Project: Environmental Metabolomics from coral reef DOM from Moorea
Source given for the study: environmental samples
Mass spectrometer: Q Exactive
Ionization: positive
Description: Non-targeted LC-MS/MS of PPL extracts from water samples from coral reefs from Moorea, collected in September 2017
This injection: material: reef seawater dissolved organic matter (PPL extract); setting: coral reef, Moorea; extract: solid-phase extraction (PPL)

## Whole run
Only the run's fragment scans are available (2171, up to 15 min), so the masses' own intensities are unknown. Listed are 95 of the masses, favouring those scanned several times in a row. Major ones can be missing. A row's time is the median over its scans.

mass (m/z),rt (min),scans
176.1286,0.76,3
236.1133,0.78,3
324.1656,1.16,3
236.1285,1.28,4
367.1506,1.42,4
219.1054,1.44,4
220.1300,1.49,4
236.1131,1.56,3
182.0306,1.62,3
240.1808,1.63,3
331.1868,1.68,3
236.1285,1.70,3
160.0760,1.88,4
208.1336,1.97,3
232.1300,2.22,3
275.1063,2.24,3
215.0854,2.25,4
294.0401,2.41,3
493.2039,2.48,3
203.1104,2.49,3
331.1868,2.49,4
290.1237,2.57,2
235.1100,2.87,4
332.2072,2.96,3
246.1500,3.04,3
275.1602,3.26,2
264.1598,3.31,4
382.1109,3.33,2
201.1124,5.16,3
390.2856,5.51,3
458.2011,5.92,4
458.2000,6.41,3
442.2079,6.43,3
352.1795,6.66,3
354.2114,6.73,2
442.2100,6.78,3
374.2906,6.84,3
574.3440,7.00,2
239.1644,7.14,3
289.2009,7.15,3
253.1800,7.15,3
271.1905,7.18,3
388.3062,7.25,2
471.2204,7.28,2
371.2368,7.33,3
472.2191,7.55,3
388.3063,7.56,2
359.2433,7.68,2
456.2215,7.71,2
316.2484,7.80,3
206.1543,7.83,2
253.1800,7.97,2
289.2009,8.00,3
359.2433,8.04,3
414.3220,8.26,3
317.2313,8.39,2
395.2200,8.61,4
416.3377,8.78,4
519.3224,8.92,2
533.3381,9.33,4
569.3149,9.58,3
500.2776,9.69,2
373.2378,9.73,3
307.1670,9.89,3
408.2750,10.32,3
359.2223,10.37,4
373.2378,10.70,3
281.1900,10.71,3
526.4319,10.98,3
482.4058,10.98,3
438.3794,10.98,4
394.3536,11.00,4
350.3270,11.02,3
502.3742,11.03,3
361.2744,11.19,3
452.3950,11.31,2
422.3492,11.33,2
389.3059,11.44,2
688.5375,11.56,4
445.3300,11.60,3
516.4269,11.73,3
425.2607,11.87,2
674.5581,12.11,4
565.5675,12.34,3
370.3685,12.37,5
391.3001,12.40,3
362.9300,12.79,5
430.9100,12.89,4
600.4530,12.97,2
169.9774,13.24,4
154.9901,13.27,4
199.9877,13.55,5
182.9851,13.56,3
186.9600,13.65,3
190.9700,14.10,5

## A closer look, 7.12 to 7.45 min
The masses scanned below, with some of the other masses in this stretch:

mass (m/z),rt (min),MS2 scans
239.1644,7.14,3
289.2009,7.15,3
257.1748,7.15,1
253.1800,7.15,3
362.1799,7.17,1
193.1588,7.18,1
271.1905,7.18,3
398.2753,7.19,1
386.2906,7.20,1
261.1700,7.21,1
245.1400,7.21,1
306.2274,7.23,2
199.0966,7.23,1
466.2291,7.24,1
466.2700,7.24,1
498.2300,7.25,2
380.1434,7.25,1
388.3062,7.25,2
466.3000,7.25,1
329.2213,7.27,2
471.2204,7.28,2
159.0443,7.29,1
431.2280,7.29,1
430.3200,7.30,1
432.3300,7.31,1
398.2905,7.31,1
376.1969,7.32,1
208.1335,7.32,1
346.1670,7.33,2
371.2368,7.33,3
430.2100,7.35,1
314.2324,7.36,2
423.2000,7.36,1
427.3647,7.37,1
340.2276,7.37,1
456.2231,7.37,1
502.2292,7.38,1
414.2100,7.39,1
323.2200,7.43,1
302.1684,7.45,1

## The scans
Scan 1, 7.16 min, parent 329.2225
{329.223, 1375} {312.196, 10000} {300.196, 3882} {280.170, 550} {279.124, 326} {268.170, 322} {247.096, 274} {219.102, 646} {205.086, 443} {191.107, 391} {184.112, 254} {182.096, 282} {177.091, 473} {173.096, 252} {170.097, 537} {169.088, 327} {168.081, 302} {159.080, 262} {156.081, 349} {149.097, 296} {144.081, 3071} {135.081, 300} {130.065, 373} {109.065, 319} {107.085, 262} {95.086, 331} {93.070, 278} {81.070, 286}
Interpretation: C20H29N2O2+; most likely C20H28N2O2 as [M+H]+. No structure assigned.
Assigned peaks:
  329.223: precursor
  312.196: C20H26NO2+ (loss of NH3)
  300.196: C19H26NO2+ (loss of CH3N)
  280.170: C19H22NO+
  177.091: C11H13O2+ (loss of C9H16N2)
  170.097: C12H12N+ (loss of C8H17NO2)
  144.081: C10H10N+ (loss of C10H19NO2)
Candidates for C20H28N2O2 [M+H]+, with the chance of each:
  COC(=O)CCCCCCCC1NCCc2c1[nH]c1ccccc21 (in silico) 0.13
  something else 0.87

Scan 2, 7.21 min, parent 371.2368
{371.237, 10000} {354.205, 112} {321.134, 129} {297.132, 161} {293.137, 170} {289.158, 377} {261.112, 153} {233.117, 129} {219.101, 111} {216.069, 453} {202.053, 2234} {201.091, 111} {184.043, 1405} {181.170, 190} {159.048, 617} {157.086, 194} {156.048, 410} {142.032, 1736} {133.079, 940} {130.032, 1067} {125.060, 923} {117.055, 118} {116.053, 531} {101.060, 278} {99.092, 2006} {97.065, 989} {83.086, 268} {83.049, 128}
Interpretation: C19H35N2O3S+; most likely C19H34N2O3S as [M+H]+. No structure assigned. This scan alone may not settle the call.
Assigned peaks:
  371.237: precursor
  289.158: C13H25N2O3S+ (loss of C6H10)
  216.069: C9H14NO3S+ (loss of C10H21N)
  202.053: C8H12NO3S+ (loss of C11H23N)
  201.091: C13H13O2+
  184.043: C8H10NO2S+ (loss of C11H25NO)
  181.170: C11H21N2+ (loss of C8H14O3S)
  159.048: C7H11O2S+
  157.086: C8H13O3+
  156.048: C7H10NOS+
  142.032: C6H8NOS+
  133.079: C5H13N2S+
  130.032: C5H8NOS+
  125.060: C7H9O2+
  116.053: C5H10NS+
  101.060: C5H9O2+
  99.092: C5H11N2+
  97.065: C6H9O+
  83.086: C6H11+
  83.049: C5H7O+

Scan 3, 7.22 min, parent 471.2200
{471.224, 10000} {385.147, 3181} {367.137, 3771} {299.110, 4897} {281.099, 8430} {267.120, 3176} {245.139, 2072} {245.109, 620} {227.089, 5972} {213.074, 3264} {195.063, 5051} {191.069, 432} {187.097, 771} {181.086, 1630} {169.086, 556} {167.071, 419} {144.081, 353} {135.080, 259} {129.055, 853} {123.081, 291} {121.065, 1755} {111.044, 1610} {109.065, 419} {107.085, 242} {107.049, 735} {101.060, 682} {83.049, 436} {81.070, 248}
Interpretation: Small ions: 129.055 C6H9O3+, 121.065 C8H9O+, 111.044 C6H7O2+, 107.049 C7H7O+, 101.060 C5H9O2+, 83.049 C5H7O+. Formula candidates: C21H36NaO10+ 0.11. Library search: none.

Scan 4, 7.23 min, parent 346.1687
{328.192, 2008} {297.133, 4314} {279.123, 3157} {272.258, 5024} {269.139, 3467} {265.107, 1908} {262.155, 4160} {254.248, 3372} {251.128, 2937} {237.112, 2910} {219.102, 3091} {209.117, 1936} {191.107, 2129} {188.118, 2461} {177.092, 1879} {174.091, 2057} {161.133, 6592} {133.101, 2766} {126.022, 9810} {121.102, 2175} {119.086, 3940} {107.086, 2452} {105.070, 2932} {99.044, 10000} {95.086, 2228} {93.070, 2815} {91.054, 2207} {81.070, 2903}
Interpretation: Ion formula probably C16H28NO5S+.
Assigned peaks:
  269.139: C14H21O5+ (loss of C2H7NS)
  251.128: C14H19O4+
  237.112: C13H17O4+
  219.102: C13H15O3+
  209.117: C12H17O3+ (loss of C4H11NO2S)
  191.107: C12H15O2+
  177.092: C11H13O2+
  174.091: C11H12NO+
  161.133: C12H17+ (loss of C4H11NO5S)
  133.101: C10H13+
  126.022: C2H8NO3S+
  121.102: C9H13+
  119.086: C9H11+
  107.086: C8H11+
  105.070: C8H9+
  99.044: C5H7O2+
  95.086: C7H11+
  93.070: C7H9+
  91.054: C7H7+
  81.070: C6H9+

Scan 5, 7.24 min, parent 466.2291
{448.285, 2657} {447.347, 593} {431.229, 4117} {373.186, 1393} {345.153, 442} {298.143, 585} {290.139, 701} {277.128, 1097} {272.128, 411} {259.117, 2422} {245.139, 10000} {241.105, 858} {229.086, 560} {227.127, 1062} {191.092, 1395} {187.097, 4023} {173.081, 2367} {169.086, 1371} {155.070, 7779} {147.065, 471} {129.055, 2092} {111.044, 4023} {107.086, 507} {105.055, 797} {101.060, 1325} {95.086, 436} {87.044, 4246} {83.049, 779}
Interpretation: C20H36NO11+; most likely C20H32O11 as [M+NH4]+. No structure assigned.
Assigned peaks:
  373.186: C18H29O8+ (loss of C2H7NO3)
  277.128: C12H21O7+ (loss of C8H15NO4)
  259.117: C12H19O6+
  245.139: C12H21O5+
  229.086: C14H13O3+
  227.127: C12H19O4+
  191.092: C8H15O5+
  187.097: C9H15O4+
  173.081: C8H13O4+
  169.086: C9H13O3+
  155.070: C8H11O3+
  147.065: C6H11O4+
  129.055: C6H9O3+
  111.044: C6H7O2+
  107.086: C8H11+
  105.055: C4H9O3+
  101.060: C5H9O2+
  95.086: C7H11+
  87.044: C4H7O2+
  83.049: C5H7O+
Candidates for C20H32O11 [M+NH4]+, with the chance of each:
  CC(O)CC(=O)OC(C)CC(=O)OC(C)CC(=O)OC(C)CC(=O)OC(C)CC(=O)O 0.34
  something else 0.66

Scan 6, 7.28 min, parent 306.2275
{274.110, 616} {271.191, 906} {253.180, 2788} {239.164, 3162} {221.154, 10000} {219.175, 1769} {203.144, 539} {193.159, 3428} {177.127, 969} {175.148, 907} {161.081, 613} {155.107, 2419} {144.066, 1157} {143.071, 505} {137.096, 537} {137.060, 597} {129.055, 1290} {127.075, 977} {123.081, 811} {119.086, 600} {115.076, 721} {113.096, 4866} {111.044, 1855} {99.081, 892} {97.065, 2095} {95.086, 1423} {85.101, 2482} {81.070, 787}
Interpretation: C15H32NO5+; most likely C15H28O5 as [M+NH4]+. No structure assigned.
Assigned peaks:
  271.191: C15H27O4+ (loss of H2O + NH3)
  253.180: C15H25O3+ (loss of 2 H2O + NH3)
  239.164: C14H23O3+
  221.154: C14H21O2+
  203.144: C14H19O+
  193.159: C13H21O+
  177.127: C12H17O+
  175.148: C13H19+
  161.081: C7H13O4+ (loss of C8H19NO)
  155.107: C9H15O2+
  143.071: C7H11O3+
  137.096: C9H13O+
  137.060: C8H9O2+
  129.055: C6H9O3+
  127.075: C7H11O2+
  123.081: C8H11O+
  119.086: C9H11+
  115.076: C6H11O2+ (loss of C9H21NO3)
  113.096: C7H13O+ (loss of C8H19NO4)
  111.044: C6H7O2+
  99.081: C6H11O+
  97.065: C6H9O+
  95.086: C7H11+
  85.101: C6H13+
  81.070: C6H9+

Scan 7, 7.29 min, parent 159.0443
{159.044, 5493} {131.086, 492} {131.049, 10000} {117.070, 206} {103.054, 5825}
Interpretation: Composition C10H7O2+; not identified further.
Assigned peaks:
  159.044: precursor
  131.049: C9H7O+ (loss of CO)
  103.054: C8H7+ (loss of C2O2)

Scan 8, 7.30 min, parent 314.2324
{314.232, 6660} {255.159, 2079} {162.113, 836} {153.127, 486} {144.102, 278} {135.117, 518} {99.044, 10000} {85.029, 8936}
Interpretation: [M+H]+ of CAR 10:1, C17H31NO4 (rule-based lipid annotation).
Assigned peaks:
  314.232: precursor
  255.159: C14H23O4+ (loss of C3H9N)
  162.113: C7H16NO3+ (loss of C10H16O)
  153.127: C10H17O+ (loss of C7H15NO3)
  135.117: C10H15+ (loss of C7H17NO4)
  99.044: C5H7O2+
  85.029: C4H5O2+

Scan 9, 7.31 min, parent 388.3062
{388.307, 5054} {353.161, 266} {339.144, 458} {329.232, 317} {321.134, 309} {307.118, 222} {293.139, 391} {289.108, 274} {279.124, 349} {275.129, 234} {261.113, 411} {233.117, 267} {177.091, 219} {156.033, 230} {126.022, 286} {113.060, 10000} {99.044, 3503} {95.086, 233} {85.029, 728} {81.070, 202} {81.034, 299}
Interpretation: Ion formula probably C21H42NO5+.
Assigned peaks:
  388.307: precursor
  113.060: C6H9O2+
  99.044: C5H7O2+
  85.029: C4H5O2+

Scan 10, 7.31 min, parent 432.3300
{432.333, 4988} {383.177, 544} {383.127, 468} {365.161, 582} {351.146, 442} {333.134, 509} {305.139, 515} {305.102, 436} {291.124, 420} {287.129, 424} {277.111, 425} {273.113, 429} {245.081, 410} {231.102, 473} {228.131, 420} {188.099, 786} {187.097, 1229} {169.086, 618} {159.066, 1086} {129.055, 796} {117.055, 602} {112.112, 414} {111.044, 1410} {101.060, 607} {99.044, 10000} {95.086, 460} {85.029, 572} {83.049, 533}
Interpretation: Small ions: 169.086 C9H13O3+, 159.066 C7H11O4+, 129.055 C6H9O3+, 117.055 C5H9O3+, 111.044 C6H7O2+, 101.060 C5H9O2+, 99.044 C5H7O2+, 85.029 C4H5O2+, 83.049 C5H7O+. No formula scored well. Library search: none.

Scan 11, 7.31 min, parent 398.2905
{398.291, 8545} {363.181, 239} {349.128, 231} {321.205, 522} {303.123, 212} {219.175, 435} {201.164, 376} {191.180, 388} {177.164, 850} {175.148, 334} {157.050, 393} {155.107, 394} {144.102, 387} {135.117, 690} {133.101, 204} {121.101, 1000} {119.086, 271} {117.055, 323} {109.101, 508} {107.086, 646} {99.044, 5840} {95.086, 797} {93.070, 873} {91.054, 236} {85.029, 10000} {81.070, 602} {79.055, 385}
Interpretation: [M+H]+ of CAR 15:2;O, C22H39NO5 (rule-based lipid annotation).
Assigned peaks:
  398.291: precursor
  321.205: C19H29O4+
  219.175: C15H23O+ (loss of C7H17NO4)
  177.164: C13H21+
  135.117: C10H15+
  121.101: C9H13+
  109.101: C8H13+
  107.086: C8H11+
  99.044: C5H7O2+
  95.086: C7H11+
  93.070: C7H9+
  85.029: C4H5O2+
  81.070: C6H9+

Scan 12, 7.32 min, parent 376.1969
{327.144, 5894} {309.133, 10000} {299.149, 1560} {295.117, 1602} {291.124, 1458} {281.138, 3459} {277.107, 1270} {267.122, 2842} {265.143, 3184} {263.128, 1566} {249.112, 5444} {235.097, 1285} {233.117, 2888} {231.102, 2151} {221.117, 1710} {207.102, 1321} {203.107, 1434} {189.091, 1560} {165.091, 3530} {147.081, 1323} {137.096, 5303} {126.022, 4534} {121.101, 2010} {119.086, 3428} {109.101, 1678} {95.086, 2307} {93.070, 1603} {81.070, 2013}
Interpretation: Ion formula probably C17H30NO8+. This ion alone may not settle the call.
Assigned peaks:
  327.144: C16H23O7+
  309.133: C16H21O6+
  299.149: C15H23O6+ (loss of C2H7NO2)
  291.124: C16H19O5+
  281.138: C15H21O5+
  277.107: C15H17O5+
  267.122: C14H19O5+
  265.143: C15H21O4+
  263.128: C15H19O4+
  249.112: C14H17O4+
  233.117: C14H17O3+
  231.102: C14H15O3+
  203.107: C13H15O2+
  189.091: C12H13O2+
  165.091: C10H13O2+
  147.081: C10H11O+
  137.096: C9H13O+
  121.101: C9H13+
  119.086: C9H11+
  109.101: C8H13+
  95.086: C7H11+
  93.070: C7H9+
  81.070: C6H9+

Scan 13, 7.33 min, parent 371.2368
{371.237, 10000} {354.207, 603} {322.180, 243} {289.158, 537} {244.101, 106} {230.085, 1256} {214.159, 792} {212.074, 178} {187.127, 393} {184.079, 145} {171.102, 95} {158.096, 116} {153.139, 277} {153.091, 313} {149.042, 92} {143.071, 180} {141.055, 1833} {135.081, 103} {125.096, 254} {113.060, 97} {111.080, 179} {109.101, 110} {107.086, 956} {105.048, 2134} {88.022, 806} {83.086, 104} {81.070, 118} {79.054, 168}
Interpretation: C19H35N2O3S+; most likely C19H34N2O3S as [M+H]+. No structure assigned.
Assigned peaks:
  371.237: precursor
  289.158: C13H25N2O3S+ (loss of C6H10)
  244.101: C11H18NO3S+ (loss of C8H17N)
  230.085: C10H16NO3S+ (loss of C9H19N)
  212.074: C10H14NO2S+ (loss of C9H21NO)
  187.127: C9H19N2S+ (loss of C10H16O3)
  184.079: C9H14NOS+ (loss of C10H21NO2)
  171.102: C9H15O3+
  158.096: C11H12N+
  153.139: C9H17N2+
  153.091: C9H13O2+
  149.042: C9H9S+
  143.071: C7H11O3+
  141.055: C7H9O3+
  135.081: C9H11O+
  125.096: C8H13O+
  113.060: C6H9O2+
  111.080: C7H11O+
  109.101: C8H13+
  107.086: C8H11+
  105.048: C3H9N2S+
  88.022: C3H6NS+
  83.086: C6H11+
  81.070: C6H9+
  79.054: C6H7+

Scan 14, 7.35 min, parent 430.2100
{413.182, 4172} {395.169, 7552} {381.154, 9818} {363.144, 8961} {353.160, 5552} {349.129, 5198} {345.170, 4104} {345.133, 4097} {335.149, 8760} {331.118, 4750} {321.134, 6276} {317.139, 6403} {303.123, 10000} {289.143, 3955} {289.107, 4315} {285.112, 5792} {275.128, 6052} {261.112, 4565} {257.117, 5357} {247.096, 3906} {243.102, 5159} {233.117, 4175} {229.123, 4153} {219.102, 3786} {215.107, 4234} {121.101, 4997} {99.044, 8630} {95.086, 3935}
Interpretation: Composition C20H32NO9+; not identified further.
Assigned peaks:
  413.182: C20H29O9+ (loss of NH3)
  381.154: C19H25O8+
  363.144: C19H23O7+
  353.160: C18H25O7+ (loss of C2H7NO2)
  349.129: C18H21O7+
  345.133: C19H21O6+
  335.149: C18H23O6+
  331.118: C18H19O6+
  321.134: C17H21O6+
  317.139: C18H21O5+
  303.123: C17H19O5+
  289.143: C17H21O4+
  285.112: C17H17O4+
  233.117: C14H17O3+ (loss of C6H15NO6)
  229.123: C15H17O2+
  219.102: C13H15O3+
  215.107: C14H15O2+
  121.101: C9H13+
  99.044: C5H7O2+
  95.086: C7H11+

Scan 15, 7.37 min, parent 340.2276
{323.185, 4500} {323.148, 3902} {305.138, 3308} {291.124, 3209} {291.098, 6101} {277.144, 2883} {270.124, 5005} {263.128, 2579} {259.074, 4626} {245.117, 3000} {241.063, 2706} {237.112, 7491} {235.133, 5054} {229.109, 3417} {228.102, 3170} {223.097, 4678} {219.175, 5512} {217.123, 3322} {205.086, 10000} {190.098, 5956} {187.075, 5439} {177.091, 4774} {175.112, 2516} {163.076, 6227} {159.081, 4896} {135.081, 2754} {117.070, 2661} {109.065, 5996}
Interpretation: Small ions: 135.081 C9H11O+, 117.070 C9H9+, 109.065 C7H9O+. No formula scored well. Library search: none.

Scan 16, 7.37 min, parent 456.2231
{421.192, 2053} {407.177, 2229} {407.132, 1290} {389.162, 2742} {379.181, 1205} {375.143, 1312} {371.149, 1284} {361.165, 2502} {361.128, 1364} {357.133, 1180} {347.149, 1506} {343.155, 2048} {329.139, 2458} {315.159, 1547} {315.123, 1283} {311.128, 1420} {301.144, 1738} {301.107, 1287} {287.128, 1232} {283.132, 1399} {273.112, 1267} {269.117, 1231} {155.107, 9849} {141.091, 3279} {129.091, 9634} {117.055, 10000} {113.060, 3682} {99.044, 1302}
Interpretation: C22H34NO9+; most likely C22H30O9 as [M+NH4]+. No structure assigned.
Assigned peaks:
  375.143: C20H23O7+
  371.149: C21H23O6+
  361.165: C20H25O6+
  361.128: C19H21O7+
  357.133: C20H21O6+
  347.149: C19H23O6+
  343.155: C20H23O5+
  329.139: C19H21O5+
  315.159: C19H23O4+
  311.128: C19H19O4+
  155.107: C9H15O2+
  141.091: C8H13O2+
  129.091: C7H13O2+
  117.055: C5H9O3+
  113.060: C6H9O2+
  99.044: C5H7O2+

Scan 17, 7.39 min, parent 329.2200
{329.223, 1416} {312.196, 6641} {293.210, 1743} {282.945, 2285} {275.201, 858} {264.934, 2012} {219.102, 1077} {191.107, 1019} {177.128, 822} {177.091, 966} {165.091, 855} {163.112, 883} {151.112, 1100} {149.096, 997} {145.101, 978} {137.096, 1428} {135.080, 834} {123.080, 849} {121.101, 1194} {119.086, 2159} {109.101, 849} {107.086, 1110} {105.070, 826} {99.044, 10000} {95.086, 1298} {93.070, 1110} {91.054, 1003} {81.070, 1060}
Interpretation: Small ions: 163.112 C11H15O+, 151.112 C10H15O+, 149.096 C10H13O+, 145.101 C11H13+, 137.096 C9H13O+, 135.080 C9H11O+, 123.080 C8H11O+, 121.101 C9H13+, 119.086 C9H11+, 109.101 C8H13+, 107.086 C8H11+, 105.070 C8H9+, 99.044 C5H7O2+, 95.086 C7H11+, 93.070 C7H9+, 91.054 C7H7+, 81.070 C6H9+. No formula scored well. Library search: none.

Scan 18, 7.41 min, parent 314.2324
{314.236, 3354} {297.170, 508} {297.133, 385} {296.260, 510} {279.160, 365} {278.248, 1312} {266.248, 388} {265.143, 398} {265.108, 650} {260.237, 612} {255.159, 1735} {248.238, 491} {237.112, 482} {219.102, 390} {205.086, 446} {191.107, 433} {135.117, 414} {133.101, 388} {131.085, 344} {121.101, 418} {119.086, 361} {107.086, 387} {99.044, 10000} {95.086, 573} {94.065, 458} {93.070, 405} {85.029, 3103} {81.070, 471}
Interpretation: Ion formula probably C17H32NO4+.
Assigned peaks:
  314.236: precursor
  255.159: C14H23O4+ (loss of C3H9N)
  135.117: C10H15+ (loss of C7H17NO4)
  121.101: C9H13+ (loss of C8H19NO4)
  99.044: C5H7O2+
  95.086: C7H11+
  94.065: C6H8N+
  93.070: C7H9+
  85.029: C4H5O2+
  81.070: C6H9+

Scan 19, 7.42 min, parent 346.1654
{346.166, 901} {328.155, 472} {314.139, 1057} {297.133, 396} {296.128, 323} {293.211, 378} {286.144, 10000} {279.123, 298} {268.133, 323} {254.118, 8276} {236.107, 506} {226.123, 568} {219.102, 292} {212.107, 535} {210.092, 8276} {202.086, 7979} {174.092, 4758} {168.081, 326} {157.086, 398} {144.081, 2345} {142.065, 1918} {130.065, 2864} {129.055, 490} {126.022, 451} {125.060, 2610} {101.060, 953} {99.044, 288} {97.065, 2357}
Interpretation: C19H24NO5+; most likely C19H23NO5 as [M+H]+. No structure assigned.
Assigned peaks:
  346.166: precursor
  328.155: C19H22NO4+ (loss of H2O)
  314.139: C18H20NO4+ (loss of CH4O)
  286.144: C17H20NO3+ (loss of C2H4O2)
  254.118: C16H16NO2+ (loss of C3H8O3)
  236.107: C16H14NO+
  226.123: C15H16NO+ (loss of C4H8O4)
  212.107: C14H14NO+ (loss of C5H10O4)
  210.092: C14H12NO+ (loss of C5H12O4)
  202.086: C12H12NO2+ (loss of C7H12O3)
  174.092: C11H12NO+ (loss of C8H12O4)
  144.081: C10H10N+
  142.065: C10H8N+
  130.065: C9H8N+
  129.055: C6H9O3+
  125.060: C7H9O2+
  101.060: C5H9O2+
  97.065: C6H9O+

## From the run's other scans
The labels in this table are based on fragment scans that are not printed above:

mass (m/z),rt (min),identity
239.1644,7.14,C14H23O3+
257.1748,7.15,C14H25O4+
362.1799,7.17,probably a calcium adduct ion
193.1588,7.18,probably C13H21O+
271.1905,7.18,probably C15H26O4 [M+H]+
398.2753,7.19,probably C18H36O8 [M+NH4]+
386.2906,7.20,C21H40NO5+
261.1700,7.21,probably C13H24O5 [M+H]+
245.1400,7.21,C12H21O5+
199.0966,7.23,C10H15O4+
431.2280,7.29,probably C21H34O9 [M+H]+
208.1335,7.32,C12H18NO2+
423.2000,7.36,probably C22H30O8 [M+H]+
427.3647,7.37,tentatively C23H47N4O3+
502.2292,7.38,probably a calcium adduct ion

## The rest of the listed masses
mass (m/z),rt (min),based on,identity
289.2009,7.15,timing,probably [M+H]+ of the molecule that gives 306.2274 (C15H28O5)
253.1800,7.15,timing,probably [M+H-2H2O]+ of the molecule that gives 306.2274 (C15H28O5)
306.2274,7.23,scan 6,probably C15H28O5 [M+NH4]+
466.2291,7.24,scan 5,probably C20H32O11 [M+NH4]+
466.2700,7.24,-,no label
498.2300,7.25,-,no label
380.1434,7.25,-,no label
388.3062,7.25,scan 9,tentatively C21H42NO5+
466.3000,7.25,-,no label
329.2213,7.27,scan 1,probably C20H28N2O2 [M+H]+
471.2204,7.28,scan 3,no label
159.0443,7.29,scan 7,C10H7O2+
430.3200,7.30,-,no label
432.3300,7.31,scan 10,no label
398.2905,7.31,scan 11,"CAR 15:2;O, C22H39NO5 [M+H]+"
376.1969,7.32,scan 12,tentatively C17H30NO8+
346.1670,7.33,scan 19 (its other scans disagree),probably C19H23NO5 [M+H]+
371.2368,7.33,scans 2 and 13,probably C19H34N2O3S [M+H]+
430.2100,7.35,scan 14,C20H32NO9+
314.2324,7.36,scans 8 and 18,"CAR 10:1, C17H31NO4 [M+H]+"
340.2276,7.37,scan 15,no label
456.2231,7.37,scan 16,probably C22H30O9 [M+NH4]+
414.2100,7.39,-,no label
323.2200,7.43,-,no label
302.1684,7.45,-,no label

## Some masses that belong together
- At 7.23 min, 3 masses probably come from one molecule, C15H28O5: 306.2274 [M+NH4]+, 289.2009 [M+H]+ and 253.1800 [M+H-2H2O]+.